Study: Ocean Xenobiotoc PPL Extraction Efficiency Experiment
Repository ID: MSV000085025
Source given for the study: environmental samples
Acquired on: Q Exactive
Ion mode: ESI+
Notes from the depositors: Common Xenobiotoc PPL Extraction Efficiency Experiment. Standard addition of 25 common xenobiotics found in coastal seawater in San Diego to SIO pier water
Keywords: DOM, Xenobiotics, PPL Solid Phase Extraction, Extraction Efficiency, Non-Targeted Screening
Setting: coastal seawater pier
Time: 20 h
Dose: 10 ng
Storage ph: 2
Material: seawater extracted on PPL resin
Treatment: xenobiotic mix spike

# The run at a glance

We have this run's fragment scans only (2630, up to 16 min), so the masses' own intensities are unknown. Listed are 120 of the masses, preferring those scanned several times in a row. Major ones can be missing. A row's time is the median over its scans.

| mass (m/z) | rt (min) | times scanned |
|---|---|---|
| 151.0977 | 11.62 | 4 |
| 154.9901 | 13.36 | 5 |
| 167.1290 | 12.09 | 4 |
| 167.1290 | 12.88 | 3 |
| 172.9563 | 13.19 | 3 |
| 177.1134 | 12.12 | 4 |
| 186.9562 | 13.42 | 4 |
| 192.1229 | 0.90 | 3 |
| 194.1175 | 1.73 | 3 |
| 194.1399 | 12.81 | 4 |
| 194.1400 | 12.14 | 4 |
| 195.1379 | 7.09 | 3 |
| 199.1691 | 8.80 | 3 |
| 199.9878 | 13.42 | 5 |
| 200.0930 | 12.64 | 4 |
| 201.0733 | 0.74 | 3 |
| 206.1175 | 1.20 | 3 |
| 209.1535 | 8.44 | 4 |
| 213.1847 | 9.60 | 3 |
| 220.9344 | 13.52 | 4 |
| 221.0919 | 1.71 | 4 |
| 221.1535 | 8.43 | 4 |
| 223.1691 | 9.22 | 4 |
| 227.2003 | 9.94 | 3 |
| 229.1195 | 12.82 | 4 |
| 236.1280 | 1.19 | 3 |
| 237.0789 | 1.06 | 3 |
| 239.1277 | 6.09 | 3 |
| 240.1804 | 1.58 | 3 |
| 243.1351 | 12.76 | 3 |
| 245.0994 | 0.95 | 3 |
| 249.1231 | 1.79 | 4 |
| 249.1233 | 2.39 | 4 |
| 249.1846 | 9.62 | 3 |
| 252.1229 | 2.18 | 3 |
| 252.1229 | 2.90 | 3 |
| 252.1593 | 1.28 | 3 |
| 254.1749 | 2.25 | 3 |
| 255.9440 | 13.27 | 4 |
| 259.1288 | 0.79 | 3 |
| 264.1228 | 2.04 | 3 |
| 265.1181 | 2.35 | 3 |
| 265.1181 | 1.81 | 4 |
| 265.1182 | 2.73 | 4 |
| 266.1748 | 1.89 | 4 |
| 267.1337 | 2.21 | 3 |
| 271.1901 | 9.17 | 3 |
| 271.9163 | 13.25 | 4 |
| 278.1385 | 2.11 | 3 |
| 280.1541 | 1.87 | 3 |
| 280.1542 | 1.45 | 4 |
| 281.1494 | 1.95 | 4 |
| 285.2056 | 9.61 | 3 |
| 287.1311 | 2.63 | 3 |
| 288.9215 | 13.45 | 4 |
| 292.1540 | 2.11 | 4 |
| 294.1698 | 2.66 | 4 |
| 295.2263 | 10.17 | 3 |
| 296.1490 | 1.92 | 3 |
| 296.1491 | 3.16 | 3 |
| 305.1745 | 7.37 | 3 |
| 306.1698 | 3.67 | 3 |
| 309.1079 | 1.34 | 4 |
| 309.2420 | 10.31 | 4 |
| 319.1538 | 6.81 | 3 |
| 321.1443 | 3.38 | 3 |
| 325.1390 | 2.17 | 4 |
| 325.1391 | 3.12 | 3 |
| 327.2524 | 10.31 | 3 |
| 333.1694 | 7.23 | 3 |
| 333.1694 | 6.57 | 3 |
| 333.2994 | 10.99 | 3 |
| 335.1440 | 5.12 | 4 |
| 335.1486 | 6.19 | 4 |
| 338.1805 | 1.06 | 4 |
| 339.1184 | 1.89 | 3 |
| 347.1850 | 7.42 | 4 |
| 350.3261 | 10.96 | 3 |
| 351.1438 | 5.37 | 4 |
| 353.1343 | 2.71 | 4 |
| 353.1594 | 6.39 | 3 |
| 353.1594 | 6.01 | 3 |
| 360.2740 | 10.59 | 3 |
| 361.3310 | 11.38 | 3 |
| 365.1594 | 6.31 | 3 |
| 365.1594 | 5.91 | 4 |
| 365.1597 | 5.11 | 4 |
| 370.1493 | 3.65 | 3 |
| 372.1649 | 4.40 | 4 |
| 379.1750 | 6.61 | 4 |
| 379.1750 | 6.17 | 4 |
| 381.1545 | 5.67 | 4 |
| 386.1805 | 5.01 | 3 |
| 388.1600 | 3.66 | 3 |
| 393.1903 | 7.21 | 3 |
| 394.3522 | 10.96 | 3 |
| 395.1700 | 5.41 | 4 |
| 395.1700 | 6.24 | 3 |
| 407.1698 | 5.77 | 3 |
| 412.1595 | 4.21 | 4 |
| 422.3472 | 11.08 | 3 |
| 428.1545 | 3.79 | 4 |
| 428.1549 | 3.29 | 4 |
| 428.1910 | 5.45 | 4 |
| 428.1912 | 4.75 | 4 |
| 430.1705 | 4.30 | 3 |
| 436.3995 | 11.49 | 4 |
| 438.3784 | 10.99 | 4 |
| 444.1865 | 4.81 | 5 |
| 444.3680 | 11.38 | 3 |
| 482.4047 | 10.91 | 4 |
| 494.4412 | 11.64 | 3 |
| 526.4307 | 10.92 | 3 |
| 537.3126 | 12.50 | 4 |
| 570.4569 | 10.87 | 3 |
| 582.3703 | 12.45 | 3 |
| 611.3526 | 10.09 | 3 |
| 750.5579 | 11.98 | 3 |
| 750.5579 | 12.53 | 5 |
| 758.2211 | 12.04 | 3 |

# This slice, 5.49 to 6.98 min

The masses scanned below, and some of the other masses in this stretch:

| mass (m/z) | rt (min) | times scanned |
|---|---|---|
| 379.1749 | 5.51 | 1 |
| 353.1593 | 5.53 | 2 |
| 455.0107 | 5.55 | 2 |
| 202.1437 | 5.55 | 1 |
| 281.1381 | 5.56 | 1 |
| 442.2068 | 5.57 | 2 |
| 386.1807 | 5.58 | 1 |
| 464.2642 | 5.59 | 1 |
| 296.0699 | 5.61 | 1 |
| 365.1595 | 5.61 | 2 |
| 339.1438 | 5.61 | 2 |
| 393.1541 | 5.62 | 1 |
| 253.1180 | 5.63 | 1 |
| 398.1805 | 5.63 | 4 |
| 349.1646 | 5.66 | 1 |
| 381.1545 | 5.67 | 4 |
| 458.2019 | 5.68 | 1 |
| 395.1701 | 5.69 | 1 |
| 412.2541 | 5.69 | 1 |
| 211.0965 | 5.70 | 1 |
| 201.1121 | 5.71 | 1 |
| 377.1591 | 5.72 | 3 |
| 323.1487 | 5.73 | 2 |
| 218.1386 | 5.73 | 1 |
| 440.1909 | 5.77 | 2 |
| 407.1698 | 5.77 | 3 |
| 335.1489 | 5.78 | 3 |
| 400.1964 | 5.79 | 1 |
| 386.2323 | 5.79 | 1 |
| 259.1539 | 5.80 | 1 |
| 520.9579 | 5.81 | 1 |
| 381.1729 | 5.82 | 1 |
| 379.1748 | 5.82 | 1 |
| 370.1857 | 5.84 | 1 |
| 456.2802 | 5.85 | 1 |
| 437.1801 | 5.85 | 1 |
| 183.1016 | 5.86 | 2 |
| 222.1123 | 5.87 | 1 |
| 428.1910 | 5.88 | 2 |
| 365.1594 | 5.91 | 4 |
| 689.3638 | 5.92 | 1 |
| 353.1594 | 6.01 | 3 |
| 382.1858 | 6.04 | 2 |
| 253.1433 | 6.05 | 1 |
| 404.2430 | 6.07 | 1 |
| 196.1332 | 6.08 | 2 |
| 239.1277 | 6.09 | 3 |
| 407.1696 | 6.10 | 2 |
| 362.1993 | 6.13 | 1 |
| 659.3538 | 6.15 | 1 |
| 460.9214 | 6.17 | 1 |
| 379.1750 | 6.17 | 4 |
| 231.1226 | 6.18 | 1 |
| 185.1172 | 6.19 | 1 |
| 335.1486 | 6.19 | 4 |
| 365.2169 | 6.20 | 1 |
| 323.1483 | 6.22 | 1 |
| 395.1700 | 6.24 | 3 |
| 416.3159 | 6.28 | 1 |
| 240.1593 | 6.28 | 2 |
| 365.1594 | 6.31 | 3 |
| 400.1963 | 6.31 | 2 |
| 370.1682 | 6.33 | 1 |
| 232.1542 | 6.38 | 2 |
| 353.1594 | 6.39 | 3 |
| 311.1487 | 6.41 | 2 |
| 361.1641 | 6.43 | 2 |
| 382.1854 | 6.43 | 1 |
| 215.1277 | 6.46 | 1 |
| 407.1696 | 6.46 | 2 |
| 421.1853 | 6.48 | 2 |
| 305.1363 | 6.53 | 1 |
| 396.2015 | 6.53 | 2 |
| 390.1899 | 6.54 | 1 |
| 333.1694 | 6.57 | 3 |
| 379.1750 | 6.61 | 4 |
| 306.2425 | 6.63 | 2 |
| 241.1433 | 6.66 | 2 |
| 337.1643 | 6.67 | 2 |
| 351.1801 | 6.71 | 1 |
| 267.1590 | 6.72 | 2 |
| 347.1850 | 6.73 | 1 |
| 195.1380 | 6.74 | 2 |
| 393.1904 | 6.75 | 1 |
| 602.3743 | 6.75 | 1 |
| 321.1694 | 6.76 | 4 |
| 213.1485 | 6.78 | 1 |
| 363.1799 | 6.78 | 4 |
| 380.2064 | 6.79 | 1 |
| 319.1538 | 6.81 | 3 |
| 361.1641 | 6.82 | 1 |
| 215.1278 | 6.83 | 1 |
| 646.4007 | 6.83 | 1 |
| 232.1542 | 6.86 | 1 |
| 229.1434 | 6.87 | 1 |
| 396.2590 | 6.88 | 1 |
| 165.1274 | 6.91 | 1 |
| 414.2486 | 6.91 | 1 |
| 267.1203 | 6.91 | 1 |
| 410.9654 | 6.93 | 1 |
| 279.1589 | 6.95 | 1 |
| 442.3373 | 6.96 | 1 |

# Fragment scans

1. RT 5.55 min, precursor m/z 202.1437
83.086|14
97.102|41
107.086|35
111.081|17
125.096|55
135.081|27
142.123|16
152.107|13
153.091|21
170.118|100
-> Ion C10H20NO3+, likely [M+H]+ of C10H19NO3; structure open. Likely class: Fatty Acyls.
Peak formulas, by exact mass: 83.086 = C6H11+ | 97.102 = C7H13+ | 107.086 = C8H11+ | 111.081 = C7H11O+ | 125.096 = C8H13O+ | 135.081 = C9H11O+ | 142.123 = C8H16NO+ | 152.107 = C9H14NO+ | 153.091 = C9H13O2+ | 170.118 = C9H16NO2+
Chance of each structure for C10H19NO3 [M+H]+: methyl 9-amino-9-oxononanoate, COC(=O)CCCCCCCC(N)=O 0.42 | 10-amino-10-oxodecanoic acid, NC(=O)CCCCCCCCC(=O)O 0.03 | 8-amino-3,6-dimethyl-8-oxooctanoic acid, CC(CCC(C)CC(=O)O)CC(N)=O 0.03 | something else 0.52

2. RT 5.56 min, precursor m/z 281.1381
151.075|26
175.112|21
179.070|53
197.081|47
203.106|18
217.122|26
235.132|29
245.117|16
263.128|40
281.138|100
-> Ion C15H21O5+, likely [M+H]+ of C15H20O5; structure open.
Peak formulas, by exact mass: 151.075 = C9H11O2+ | 175.112 = C12H15O+ | 179.070 = C10H11O3+ | 197.081 = C10H13O4+ | 203.106 = C13H15O2+ | 217.122 = C14H17O2+ | 263.128 = C15H19O4+ | 281.138 = precursor

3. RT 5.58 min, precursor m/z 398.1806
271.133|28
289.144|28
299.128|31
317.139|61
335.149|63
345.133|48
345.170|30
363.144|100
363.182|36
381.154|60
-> Ion C19H28NO8+, likely [M+NH4]+ of C19H24O8; structure open.
Peak formulas, by exact mass: 271.133 = C17H19O3+ | 289.144 = C17H21O4+ | 299.128 = C18H19O4+ | 317.139 = C18H21O5+ | 363.144 = C19H23O7+ | 381.154 = C19H25O8+

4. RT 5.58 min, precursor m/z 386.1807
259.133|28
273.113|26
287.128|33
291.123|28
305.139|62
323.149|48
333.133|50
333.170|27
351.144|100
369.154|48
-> Ion C18H28NO8+, likely [M+NH4]+ of C18H24O8; structure open.
Peak formulas, by exact mass: 259.133 = C16H19O3+ | 273.113 = C16H17O4+ | 287.128 = C17H19O4+ | 291.123 = C16H19O5+ | 305.139 = C17H21O5+ | 323.149 = C17H23O6+ | 333.133 = C18H21O6+ | 351.144 = C18H23O7+

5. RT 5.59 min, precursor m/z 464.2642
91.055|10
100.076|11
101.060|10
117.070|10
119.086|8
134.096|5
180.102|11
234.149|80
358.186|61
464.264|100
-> The ion is C25H38NO7+.
Peak formulas, by exact mass: 91.055 = C7H7+ | 100.076 = C5H10NO+ | 101.060 = C5H9O2+ | 117.070 = C9H9+ | 119.086 = C9H11+ | 134.096 = C9H12N+ | 180.102 = C10H14NO2+ | 234.149 = C14H20NO2+ | 464.264 = precursor

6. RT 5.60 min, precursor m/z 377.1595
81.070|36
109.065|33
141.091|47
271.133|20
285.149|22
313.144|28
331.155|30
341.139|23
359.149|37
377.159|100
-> The ion is C20H25O7+.
Peak formulas, by exact mass: 81.070 = C6H9+ | 109.065 = C7H9O+ | 141.091 = C8H13O2+ | 271.133 = C17H19O3+ | 285.149 = C18H21O3+ | 313.144 = C19H21O4+ | 331.155 = C19H23O5+ | 341.139 = C20H21O5+ | 359.149 = C20H23O6+ | 377.159 = precursor

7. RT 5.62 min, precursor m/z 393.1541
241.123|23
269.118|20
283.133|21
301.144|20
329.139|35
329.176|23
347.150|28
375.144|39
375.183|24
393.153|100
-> The ion is C20H25O8+.
Peak formulas, by exact mass: 241.123 = C16H17O2+ | 269.118 = C17H17O3+ | 283.133 = C18H19O3+ | 301.144 = C18H21O4+ | 329.139 = C19H21O5+ | 347.150 = C19H23O6+ | 375.144 = C20H23O7+ | 393.153 = precursor

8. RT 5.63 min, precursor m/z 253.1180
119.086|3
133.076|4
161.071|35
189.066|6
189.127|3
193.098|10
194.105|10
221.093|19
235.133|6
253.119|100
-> Ion C12H17N2O4+, likely [M+H]+ of C12H16N2O4; structure open.
Peak formulas, by exact mass: 119.086 = C9H11+ | 133.076 = C8H9N2+ | 161.071 = C9H9N2O+ | 189.066 = C10H9N2O2+ | 193.098 = C10H13N2O2+ | 194.105 = C10H14N2O2+• | 221.093 = C11H13N2O3+ | 253.119 = precursor
Chance of each structure for C12H16N2O4 [M+H]+: methyl 3-[5-(3-methoxy-3-oxopropyl)pyrazin-2-yl]propanoate, COC(=O)CCc1cnc(CCC(=O)OC)cn1 0.11 | something else 0.89

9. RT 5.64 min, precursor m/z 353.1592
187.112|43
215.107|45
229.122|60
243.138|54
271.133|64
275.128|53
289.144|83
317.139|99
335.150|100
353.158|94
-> Ion C18H25O7+, likely [M+H]+ of C18H24O7; structure open.
Peak formulas, by exact mass: 187.112 = C13H15O+ | 215.107 = C14H15O2+ | 229.122 = C15H17O2+ | 243.138 = C16H19O2+ | 271.133 = C17H19O3+ | 275.128 = C16H19O4+ | 289.144 = C17H21O4+ | 317.139 = C18H21O5+ | 335.150 = C18H23O6+ | 353.158 = precursor

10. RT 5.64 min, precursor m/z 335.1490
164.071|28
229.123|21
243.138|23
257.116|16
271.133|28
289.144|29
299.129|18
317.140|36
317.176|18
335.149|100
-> The ion is C18H23O6+.
Peak formulas, by exact mass: 229.123 = C15H17O2+ | 243.138 = C16H19O2+ | 271.133 = C17H19O3+ | 289.144 = C17H21O4+ | 299.129 = C18H19O4+ | 317.140 = C18H21O5+ | 335.149 = precursor

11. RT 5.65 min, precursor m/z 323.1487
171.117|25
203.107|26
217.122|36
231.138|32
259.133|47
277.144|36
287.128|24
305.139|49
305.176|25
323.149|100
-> Ion C17H23O6+, likely [M+H]+ of C17H22O6; structure open.
Peak formulas, by exact mass: 171.117 = C13H15+ | 203.107 = C13H15O2+ | 217.122 = C14H17O2+ | 231.138 = C15H19O2+ | 259.133 = C16H19O3+ | 277.144 = C16H21O4+ | 287.128 = C17H19O4+ | 305.139 = C17H21O5+ | 323.149 = precursor

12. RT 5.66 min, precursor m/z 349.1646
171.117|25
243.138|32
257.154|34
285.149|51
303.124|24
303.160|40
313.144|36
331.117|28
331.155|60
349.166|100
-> The ion is C19H25O6+.
Peak formulas, by exact mass: 171.117 = C13H15+ | 243.138 = C16H19O2+ | 257.154 = C17H21O2+ | 285.149 = C18H21O3+ | 303.124 = C17H19O5+ | 303.160 = C18H23O4+ | 313.144 = C19H21O4+ | 331.155 = C19H23O5+ | 349.166 = precursor

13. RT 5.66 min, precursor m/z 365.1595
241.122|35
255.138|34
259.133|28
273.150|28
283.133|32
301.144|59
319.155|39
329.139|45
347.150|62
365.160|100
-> The ion is C19H25O7+.
Peak formulas, by exact mass: 241.122 = C16H17O2+ | 255.138 = C17H19O2+ | 273.150 = C17H21O3+ | 283.133 = C18H19O3+ | 301.144 = C18H21O4+ | 319.155 = C18H23O5+ | 329.139 = C19H21O5+ | 347.150 = C19H23O6+ | 365.160 = precursor

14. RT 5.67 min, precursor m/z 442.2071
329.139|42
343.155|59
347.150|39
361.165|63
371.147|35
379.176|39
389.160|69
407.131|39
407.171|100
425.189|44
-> Ion C21H32NO9+, likely [M+NH4]+ of C21H28O9; structure open.
Peak formulas, by exact mass: 329.139 = C19H21O5+ | 343.155 = C20H23O5+ | 347.150 = C19H23O6+ | 361.165 = C20H25O6+ | 379.176 = C20H27O7+ | 389.160 = C21H25O7+ | 407.171 = C21H27O8+

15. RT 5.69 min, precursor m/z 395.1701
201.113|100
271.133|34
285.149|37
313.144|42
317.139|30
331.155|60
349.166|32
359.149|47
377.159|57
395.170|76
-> Ion C20H27O8+, likely [M+H]+ of C20H26O8; structure open.
Peak formulas, by exact mass: 201.113 = C10H17O4+ | 271.133 = C17H19O3+ | 285.149 = C18H21O3+ | 313.144 = C19H21O4+ | 317.139 = C18H21O5+ | 331.155 = C19H23O5+ | 349.166 = C19H25O6+ | 359.149 = C20H23O6+ | 395.170 = precursor

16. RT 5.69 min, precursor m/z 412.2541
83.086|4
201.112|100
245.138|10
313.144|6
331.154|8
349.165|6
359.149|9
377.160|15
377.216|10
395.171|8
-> Ion C18H38NO9+, likely [M+NH4]+ of C18H34O9; structure open.
Peak formulas, by exact mass: 83.086 = C6H11+ | 201.112 = C10H17O4+
Chance of each structure for C18H34O9 [M+NH4]+: O=C(O)CCCCCCC(=O)OCCOCCOCCOCCOCCO (in silico) 0.13 | something else 0.87

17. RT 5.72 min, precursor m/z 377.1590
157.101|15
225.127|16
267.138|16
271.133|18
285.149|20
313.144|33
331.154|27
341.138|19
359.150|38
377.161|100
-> The ion is C20H25O7+.
Peak formulas, by exact mass: 157.101 = C12H13+ | 225.127 = C16H17O+ | 267.138 = C18H19O2+ | 271.133 = C17H19O3+ | 285.149 = C18H21O3+ | 313.144 = C19H21O4+ | 331.154 = C19H23O5+ | 341.138 = C20H21O5+ | 359.150 = C20H23O6+ | 377.161 = precursor

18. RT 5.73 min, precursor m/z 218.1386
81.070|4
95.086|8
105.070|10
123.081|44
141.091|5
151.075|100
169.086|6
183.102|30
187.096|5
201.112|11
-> The ion is C10H20NO4+.
Peak formulas, by exact mass: 95.086 = C7H11+ | 105.070 = C8H9+ | 123.081 = C8H11O+ | 141.091 = C8H13O2+ | 151.075 = C9H11O2+ | 169.086 = C9H13O3+ | 183.102 = C10H15O3+ | 187.096 = C9H15O4+ | 201.112 = C10H17O4+

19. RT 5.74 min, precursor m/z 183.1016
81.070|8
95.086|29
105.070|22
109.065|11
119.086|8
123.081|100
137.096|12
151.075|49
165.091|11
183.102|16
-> The ion is C10H15O3+.
Peak formulas, by exact mass: 81.070 = C6H9+ | 95.086 = C7H11+ | 105.070 = C8H9+ | 109.065 = C7H9O+ | 119.086 = C9H11+ | 123.081 = C8H11O+ | 137.096 = C9H13O+ | 151.075 = C9H11O2+ | 165.091 = C10H13O2+ | 183.102 = precursor

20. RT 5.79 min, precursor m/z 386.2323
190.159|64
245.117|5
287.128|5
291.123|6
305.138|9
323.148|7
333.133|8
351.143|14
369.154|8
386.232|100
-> The ion is C23H32NO4+. Another ion of the same compound would help confirm this.
Peak formulas, by exact mass: 190.159 = C13H20N+ | 245.117 = C15H17O3+ | 386.232 = precursor

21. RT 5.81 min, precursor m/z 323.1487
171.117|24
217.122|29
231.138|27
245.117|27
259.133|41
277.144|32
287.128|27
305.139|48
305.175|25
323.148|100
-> Ion C17H23O6+, likely [M+H]+ of C17H22O6; structure open.
Peak formulas, by exact mass: 171.117 = C13H15+ | 217.122 = C14H17O2+ | 231.138 = C15H19O2+ | 259.133 = C16H19O3+ | 277.144 = C16H21O4+ | 287.128 = C17H19O4+ | 305.139 = C17H21O5+ | 323.148 = precursor

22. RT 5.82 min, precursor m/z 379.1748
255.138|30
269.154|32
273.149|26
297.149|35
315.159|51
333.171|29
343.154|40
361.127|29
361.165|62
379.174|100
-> Ion C20H27O7+, likely [M+H]+ of C20H26O7; structure open.
Peak formulas, by exact mass: 255.138 = C17H19O2+ | 269.154 = C18H21O2+ | 273.149 = C17H21O3+ | 297.149 = C19H21O3+ | 315.159 = C19H23O4+ | 333.171 = C19H25O5+ | 343.154 = C20H23O5+ | 361.165 = C20H25O6+ | 379.174 = precursor

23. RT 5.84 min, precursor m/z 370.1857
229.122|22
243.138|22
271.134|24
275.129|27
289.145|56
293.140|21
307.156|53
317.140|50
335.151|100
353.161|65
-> Ion C18H28NO7+, likely [M+NH4]+ of C18H24O7; structure open.
Peak formulas, by exact mass: 229.122 = C15H17O2+ | 243.138 = C16H19O2+ | 271.134 = C17H19O3+ | 275.129 = C16H19O4+ | 289.145 = C17H21O4+ | 293.140 = C16H21O5+ | 307.156 = C17H23O5+ | 317.140 = C18H21O5+ | 335.151 = C18H23O6+ | 353.161 = C18H25O7+

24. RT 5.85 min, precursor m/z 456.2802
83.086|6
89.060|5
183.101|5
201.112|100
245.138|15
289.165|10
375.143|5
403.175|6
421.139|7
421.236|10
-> Fragments with one fitting formula: 89.060 C4H9O2+, 83.086 C6H11+.

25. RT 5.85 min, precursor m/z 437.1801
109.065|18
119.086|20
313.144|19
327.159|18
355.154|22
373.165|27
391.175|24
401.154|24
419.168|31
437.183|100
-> Ion formula probably C22H29O9+.
Peak formulas, by exact mass: 109.065 = C7H9O+ | 119.086 = C9H11+ | 313.144 = C19H21O4+ | 355.154 = C21H23O5+ | 373.165 = C21H25O6+ | 391.175 = C21H27O7+ | 437.183 = precursor
Chance of each structure for C22H28O9 [M+H]+: holocanthone, CC(=O)OC1C(=O)OC2CC3C(C)=CC(=O)C(O)C3(C)C3C4(O)OCC23C1C(C)C4O 0.19 | something else 0.81

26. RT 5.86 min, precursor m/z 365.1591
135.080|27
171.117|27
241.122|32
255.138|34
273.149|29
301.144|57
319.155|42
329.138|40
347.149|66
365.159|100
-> The ion is C19H25O7+.
Peak formulas, by exact mass: 135.080 = C9H11O+ | 171.117 = C13H15+ | 241.122 = C16H17O2+ | 255.138 = C17H19O2+ | 273.149 = C17H21O3+ | 301.144 = C18H21O4+ | 319.155 = C18H23O5+ | 347.149 = C19H23O6+ | 365.159 = precursor

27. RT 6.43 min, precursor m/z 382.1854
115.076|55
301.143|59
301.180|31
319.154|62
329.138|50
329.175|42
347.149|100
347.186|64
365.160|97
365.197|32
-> Ion C19H28NO7+, likely [M+NH4]+ of C19H24O7; structure open.
Peak formulas, by exact mass: 115.076 = C6H11O2+ | 301.143 = C18H21O4+ | 319.154 = C18H23O5+ | 365.160 = C19H25O7+

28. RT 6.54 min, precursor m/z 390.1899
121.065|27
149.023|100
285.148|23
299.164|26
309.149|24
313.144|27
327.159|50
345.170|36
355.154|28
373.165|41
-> Losses from the precursor: NH3 to 373.165, H2O + NH3 to 355.154, CH3NO to 345.170. Fragments with one fitting formula: 149.023 C8H5O3+, 121.065 C8H9O+. Possible markers: 149.023 (phthalate).

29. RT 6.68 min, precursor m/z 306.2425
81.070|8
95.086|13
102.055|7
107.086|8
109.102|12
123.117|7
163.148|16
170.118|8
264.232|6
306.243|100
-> The ion is C19H32NO2+.
Peak formulas, by exact mass: 81.070 = C6H9+ | 95.086 = C7H11+ | 102.055 = C4H8NO2+ | 107.086 = C8H11+ | 109.102 = C8H13+ | 123.117 = C9H15+ | 163.148 = C12H19+ | 170.118 = C9H16NO2+ | 264.232 = C17H30NO+ | 306.243 = precursor

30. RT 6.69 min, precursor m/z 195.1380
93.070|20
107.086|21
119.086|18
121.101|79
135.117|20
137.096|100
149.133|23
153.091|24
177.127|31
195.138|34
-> The ion is C12H19O2+.
Peak formulas, by exact mass: 93.070 = C7H9+ | 107.086 = C8H11+ | 119.086 = C9H11+ | 121.101 = C9H13+ | 135.117 = C10H15+ | 137.096 = C9H13O+ | 149.133 = C11H17+ | 153.091 = C9H13O2+ | 177.127 = C12H17O+ | 195.138 = precursor

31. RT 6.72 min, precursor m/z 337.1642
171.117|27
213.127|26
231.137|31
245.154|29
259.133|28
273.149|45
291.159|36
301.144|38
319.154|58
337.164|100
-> The ion is C18H25O6+.
Peak formulas, by exact mass: 171.117 = C13H15+ | 213.127 = C15H17O+ | 245.154 = C16H21O2+ | 259.133 = C16H19O3+ | 273.149 = C17H21O3+ | 291.159 = C17H23O4+ | 301.144 = C18H21O4+ | 319.154 = C18H23O5+ | 337.164 = precursor

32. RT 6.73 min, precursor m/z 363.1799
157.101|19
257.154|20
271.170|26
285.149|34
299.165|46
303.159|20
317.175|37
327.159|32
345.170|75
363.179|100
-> The ion is C20H27O6+.
Peak formulas, by exact mass: 157.101 = C12H13+ | 257.154 = C17H21O2+ | 271.170 = C18H23O2+ | 285.149 = C18H21O3+ | 299.165 = C19H23O3+ | 303.159 = C18H23O4+ | 317.175 = C19H25O4+ | 327.159 = C20H23O4+ | 345.170 = C20H25O5+ | 363.179 = precursor

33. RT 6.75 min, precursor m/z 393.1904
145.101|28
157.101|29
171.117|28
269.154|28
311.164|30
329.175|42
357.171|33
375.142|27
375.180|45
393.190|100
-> The ion is C21H29O7+. Likely class: Prenol lipids.
Peak formulas, by exact mass: 145.101 = C11H13+ | 157.101 = C12H13+ | 171.117 = C13H15+ | 269.154 = C18H21O2+ | 311.164 = C20H23O3+ | 329.175 = C20H25O4+ | 357.171 = C21H25O5+ | 375.180 = C21H27O6+ | 393.190 = precursor

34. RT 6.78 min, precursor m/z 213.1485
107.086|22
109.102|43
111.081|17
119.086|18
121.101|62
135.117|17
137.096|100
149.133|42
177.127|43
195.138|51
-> The ion is C12H21O3+.
Peak formulas, by exact mass: 107.086 = C8H11+ | 109.102 = C8H13+ | 111.081 = C7H11O+ | 119.086 = C9H11+ | 121.101 = C9H13+ | 135.117 = C10H15+ | 137.096 = C9H13O+ | 149.133 = C11H17+ | 177.127 = C12H17O+ | 195.138 = C12H19O2+

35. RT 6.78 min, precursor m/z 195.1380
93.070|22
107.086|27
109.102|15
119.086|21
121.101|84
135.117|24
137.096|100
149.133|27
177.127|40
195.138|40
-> The ion is C12H19O2+.
Peak formulas, by exact mass: 93.070 = C7H9+ | 107.086 = C8H11+ | 109.102 = C8H13+ | 119.086 = C9H11+ | 121.101 = C9H13+ | 135.117 = C10H15+ | 137.096 = C9H13O+ | 149.133 = C11H17+ | 177.127 = C12H17O+ | 195.138 = precursor

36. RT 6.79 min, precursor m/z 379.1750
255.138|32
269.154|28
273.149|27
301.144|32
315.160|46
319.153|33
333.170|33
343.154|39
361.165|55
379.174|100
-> Ion C20H27O7+, likely [M+H]+ of C20H26O7; structure open.
Peak formulas, by exact mass: 255.138 = C17H19O2+ | 269.154 = C18H21O2+ | 273.149 = C17H21O3+ | 301.144 = C18H21O4+ | 315.160 = C19H23O4+ | 333.170 = C19H25O5+ | 361.165 = C20H25O6+ | 379.174 = precursor

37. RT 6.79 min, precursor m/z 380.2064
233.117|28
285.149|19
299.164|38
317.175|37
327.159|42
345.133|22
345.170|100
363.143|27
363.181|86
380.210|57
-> Ion C20H30NO6+, likely [M+NH4]+ of C20H26O6; structure open.
Peak formulas, by exact mass: 233.117 = C14H17O3+ | 285.149 = C18H21O3+ | 299.164 = C19H23O3+ | 317.175 = C19H25O4+ | 327.159 = C20H23O4+ | 363.181 = C20H27O6+ | 380.210 = precursor

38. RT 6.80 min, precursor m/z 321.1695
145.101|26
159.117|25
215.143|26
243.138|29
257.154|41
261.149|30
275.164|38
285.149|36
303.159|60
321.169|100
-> Ion C18H25O5+, likely [M+H]+ of C18H24O5; structure open.
Peak formulas, by exact mass: 145.101 = C11H13+ | 159.117 = C12H15+ | 215.143 = C15H19O+ | 243.138 = C16H19O2+ | 257.154 = C17H21O2+ | 261.149 = C16H21O3+ | 275.164 = C17H23O3+ | 285.149 = C18H21O3+ | 303.159 = C18H23O4+ | 321.169 = precursor

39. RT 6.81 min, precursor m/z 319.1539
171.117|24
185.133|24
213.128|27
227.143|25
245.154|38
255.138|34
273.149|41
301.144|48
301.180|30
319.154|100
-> The ion is C18H23O5+.
Peak formulas, by exact mass: 171.117 = C13H15+ | 185.133 = C14H17+ | 213.128 = C15H17O+ | 227.143 = C16H19O+ | 245.154 = C16H21O2+ | 255.138 = C17H19O2+ | 273.149 = C17H21O3+ | 301.144 = C18H21O4+ | 319.154 = precursor

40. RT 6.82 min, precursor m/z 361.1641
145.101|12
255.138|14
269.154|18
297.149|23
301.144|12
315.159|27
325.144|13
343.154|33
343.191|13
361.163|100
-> Losses from the precursor: H2O to 343.154, 2 H2O to 325.144, CH2O2 to 315.159, CH2O2 + H2O to 297.149.

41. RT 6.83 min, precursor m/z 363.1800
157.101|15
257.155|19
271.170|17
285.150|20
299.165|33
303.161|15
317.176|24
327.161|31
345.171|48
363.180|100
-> The ion is C20H27O6+.
Peak formulas, by exact mass: 157.101 = C12H13+ | 257.155 = C17H21O2+ | 271.170 = C18H23O2+ | 285.150 = C18H21O3+ | 299.165 = C19H23O3+ | 303.161 = C18H23O4+ | 317.176 = C19H25O4+ | 327.161 = C20H23O4+ | 345.171 = C20H25O5+ | 363.180 = precursor

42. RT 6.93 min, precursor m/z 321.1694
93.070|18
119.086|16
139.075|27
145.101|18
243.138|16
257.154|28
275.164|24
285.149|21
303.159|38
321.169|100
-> Ion C18H25O5+, likely [M+H]+ of C18H24O5; structure open.
Peak formulas, by exact mass: 93.070 = C7H9+ | 119.086 = C9H11+ | 139.075 = C8H11O2+ | 145.101 = C11H13+ | 243.138 = C16H19O2+ | 257.154 = C17H21O2+ | 275.164 = C17H23O3+ | 285.149 = C18H21O3+ | 303.159 = C18H23O4+ | 321.169 = precursor

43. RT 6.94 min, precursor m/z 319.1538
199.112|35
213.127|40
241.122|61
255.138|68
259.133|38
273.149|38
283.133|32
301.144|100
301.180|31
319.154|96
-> The ion is C18H23O5+.
Peak formulas, by exact mass: 199.112 = C14H15O+ | 213.127 = C15H17O+ | 241.122 = C16H17O2+ | 255.138 = C17H19O2+ | 259.133 = C16H19O3+ | 273.149 = C17H21O3+ | 283.133 = C18H19O3+ | 301.144 = C18H21O4+ | 319.154 = precursor

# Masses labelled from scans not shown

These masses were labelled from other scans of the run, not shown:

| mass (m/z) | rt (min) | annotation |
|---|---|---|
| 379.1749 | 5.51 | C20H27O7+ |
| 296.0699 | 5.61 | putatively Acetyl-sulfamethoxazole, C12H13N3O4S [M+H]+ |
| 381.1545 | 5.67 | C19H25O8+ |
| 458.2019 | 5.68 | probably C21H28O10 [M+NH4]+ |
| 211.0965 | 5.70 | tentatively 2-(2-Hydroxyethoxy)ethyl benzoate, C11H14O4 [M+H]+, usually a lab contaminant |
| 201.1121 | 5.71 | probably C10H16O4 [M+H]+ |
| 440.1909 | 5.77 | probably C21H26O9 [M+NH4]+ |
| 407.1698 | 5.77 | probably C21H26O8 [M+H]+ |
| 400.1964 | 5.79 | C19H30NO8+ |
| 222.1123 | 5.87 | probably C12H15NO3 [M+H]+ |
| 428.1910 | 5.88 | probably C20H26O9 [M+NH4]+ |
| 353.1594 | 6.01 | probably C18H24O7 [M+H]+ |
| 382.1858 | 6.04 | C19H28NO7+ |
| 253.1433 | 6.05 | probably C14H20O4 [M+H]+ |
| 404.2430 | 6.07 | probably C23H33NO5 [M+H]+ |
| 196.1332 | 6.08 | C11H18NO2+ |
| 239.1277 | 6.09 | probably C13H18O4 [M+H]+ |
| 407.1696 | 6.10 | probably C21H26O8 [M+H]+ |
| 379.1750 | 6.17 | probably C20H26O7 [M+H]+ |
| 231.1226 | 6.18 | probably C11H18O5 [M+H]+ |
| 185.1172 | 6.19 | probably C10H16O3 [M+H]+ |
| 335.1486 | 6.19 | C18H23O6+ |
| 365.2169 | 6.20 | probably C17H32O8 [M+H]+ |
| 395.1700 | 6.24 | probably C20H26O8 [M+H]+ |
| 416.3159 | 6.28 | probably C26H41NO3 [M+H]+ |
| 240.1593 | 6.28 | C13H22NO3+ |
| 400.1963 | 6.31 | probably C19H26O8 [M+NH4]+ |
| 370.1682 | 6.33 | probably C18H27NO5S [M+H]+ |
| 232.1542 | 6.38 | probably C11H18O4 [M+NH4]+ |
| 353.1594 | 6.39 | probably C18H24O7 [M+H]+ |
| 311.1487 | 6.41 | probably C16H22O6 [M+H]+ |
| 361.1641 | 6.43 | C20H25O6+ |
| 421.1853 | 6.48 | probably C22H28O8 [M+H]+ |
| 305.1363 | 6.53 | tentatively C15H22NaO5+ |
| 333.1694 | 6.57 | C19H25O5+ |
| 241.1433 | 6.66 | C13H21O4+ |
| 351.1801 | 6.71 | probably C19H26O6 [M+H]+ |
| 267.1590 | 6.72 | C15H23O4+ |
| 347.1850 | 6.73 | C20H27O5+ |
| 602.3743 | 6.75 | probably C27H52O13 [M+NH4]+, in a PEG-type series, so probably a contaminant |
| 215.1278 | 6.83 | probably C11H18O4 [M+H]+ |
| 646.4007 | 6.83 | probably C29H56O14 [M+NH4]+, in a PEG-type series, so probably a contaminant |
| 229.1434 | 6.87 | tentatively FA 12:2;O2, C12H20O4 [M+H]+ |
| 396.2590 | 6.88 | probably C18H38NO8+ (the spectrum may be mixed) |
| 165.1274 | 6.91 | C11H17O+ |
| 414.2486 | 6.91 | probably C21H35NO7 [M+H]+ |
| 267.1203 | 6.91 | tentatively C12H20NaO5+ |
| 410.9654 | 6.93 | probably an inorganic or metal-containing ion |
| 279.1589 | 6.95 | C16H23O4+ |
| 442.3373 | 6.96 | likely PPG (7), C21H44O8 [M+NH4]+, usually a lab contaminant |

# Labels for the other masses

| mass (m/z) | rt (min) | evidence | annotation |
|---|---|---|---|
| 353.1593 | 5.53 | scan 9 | probably C18H24O7 [M+H]+ |
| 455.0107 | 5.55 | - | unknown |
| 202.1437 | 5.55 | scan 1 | probably C10H19NO3 [M+H]+ |
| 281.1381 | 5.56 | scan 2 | probably C15H20O5 [M+H]+ |
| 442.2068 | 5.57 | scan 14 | probably C21H28O9 [M+NH4]+ |
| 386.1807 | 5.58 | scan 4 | probably C18H24O8 [M+NH4]+ |
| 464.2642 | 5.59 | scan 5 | C25H38NO7+ |
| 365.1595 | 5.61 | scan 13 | C19H25O7+ |
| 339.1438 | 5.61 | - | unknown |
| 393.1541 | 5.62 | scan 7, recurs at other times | C20H25O8+ (perhaps background, or a peak's tail) |
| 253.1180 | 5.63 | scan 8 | probably C12H16N2O4 [M+H]+ |
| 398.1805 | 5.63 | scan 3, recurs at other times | probably C19H24O8 [M+NH4]+ (perhaps background, or a peak's tail) |
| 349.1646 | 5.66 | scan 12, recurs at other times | C19H25O6+ (perhaps background, or a peak's tail) |
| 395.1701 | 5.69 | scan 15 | probably C20H26O8 [M+H]+ |
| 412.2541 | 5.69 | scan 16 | probably C18H34O9 [M+NH4]+ |
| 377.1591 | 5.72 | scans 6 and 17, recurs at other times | C20H25O7+ (perhaps background, or a peak's tail) |
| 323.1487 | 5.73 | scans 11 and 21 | probably C17H22O6 [M+H]+ |
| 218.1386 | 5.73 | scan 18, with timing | probably [M+NH4]+ of the molecule that gives 201.1121 (C10H16O4) |
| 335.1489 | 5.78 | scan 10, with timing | probably [M+H-H2O]+ of the molecule that gives 370.1857 (C18H24O7) |
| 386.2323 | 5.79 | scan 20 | probably C23H32NO4+ |
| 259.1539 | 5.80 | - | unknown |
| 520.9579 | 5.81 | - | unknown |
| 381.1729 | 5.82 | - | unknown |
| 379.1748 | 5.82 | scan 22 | probably C20H26O7 [M+H]+ |
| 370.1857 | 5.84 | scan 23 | probably C18H24O7 [M+NH4]+ |
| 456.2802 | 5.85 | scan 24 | unknown |
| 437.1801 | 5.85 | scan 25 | tentatively C22H29O9+ |
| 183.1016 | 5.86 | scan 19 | C10H15O3+ |
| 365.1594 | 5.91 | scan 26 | C19H25O7+ |
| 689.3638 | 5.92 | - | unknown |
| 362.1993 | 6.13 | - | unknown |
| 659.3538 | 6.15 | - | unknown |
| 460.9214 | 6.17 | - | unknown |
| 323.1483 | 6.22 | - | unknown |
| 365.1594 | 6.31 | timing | probably [M+H-H2O]+ of the molecule that gives 400.1963 (C19H26O8) |
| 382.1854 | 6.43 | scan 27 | probably C19H24O7 [M+NH4]+ |
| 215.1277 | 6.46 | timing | probably [M+H]+ of the molecule that gives 232.1542 (C11H18O4) |
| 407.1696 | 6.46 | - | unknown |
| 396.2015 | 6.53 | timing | probably [M+NH4]+ of the molecule that gives 379.1750 (C20H26O7) |
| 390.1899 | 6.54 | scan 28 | unknown |
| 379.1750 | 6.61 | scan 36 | probably C20H26O7 [M+H]+ |
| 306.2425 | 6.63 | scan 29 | C19H32NO2+ |
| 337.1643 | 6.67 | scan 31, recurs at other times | C18H25O6+ (perhaps background, or a peak's tail) |
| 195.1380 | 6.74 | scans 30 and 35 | C12H19O2+ |
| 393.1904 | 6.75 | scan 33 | C21H29O7+ |
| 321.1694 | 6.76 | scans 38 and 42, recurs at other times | probably C18H24O5 [M+H]+ (perhaps background, or a peak's tail) |
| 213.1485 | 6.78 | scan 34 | C12H21O3+ |
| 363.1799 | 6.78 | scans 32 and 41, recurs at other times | C20H27O6+ (perhaps background, or a peak's tail) |
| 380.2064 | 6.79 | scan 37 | probably C20H26O6 [M+NH4]+ |
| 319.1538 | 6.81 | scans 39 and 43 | C18H23O5+ |
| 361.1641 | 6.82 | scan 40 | unknown |
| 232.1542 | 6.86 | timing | probably [M+NH4]+ of the molecule that gives 215.1278 (C11H18O4) |

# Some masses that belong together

- At 5.71 min, 2 masses probably come from one molecule, C10H16O4: 201.1121 [M+H]+ and 218.1386 [M+NH4]+.
- At 5.84 min, 2 masses probably come from one molecule, C18H24O7: 370.1857 [M+NH4]+ and 335.1489 [M+H-H2O]+.
- At 6.31 min, 2 masses probably come from one molecule, C19H26O8: 400.1963 [M+NH4]+ and 365.1594 [M+H-H2O]+.
- At 6.38 min, 2 masses probably come from one molecule, C11H18O4: 232.1542 [M+NH4]+ and 215.1277 [M+H]+.
- At 6.61 min, 2 masses probably come from one molecule, C20H26O7: 379.1750 [M+H]+ and 396.2015 [M+NH4]+.
- At 6.83 min, 2 masses probably come from one molecule, C11H18O4: 215.1278 [M+H]+ and 232.1542 [M+NH4]+.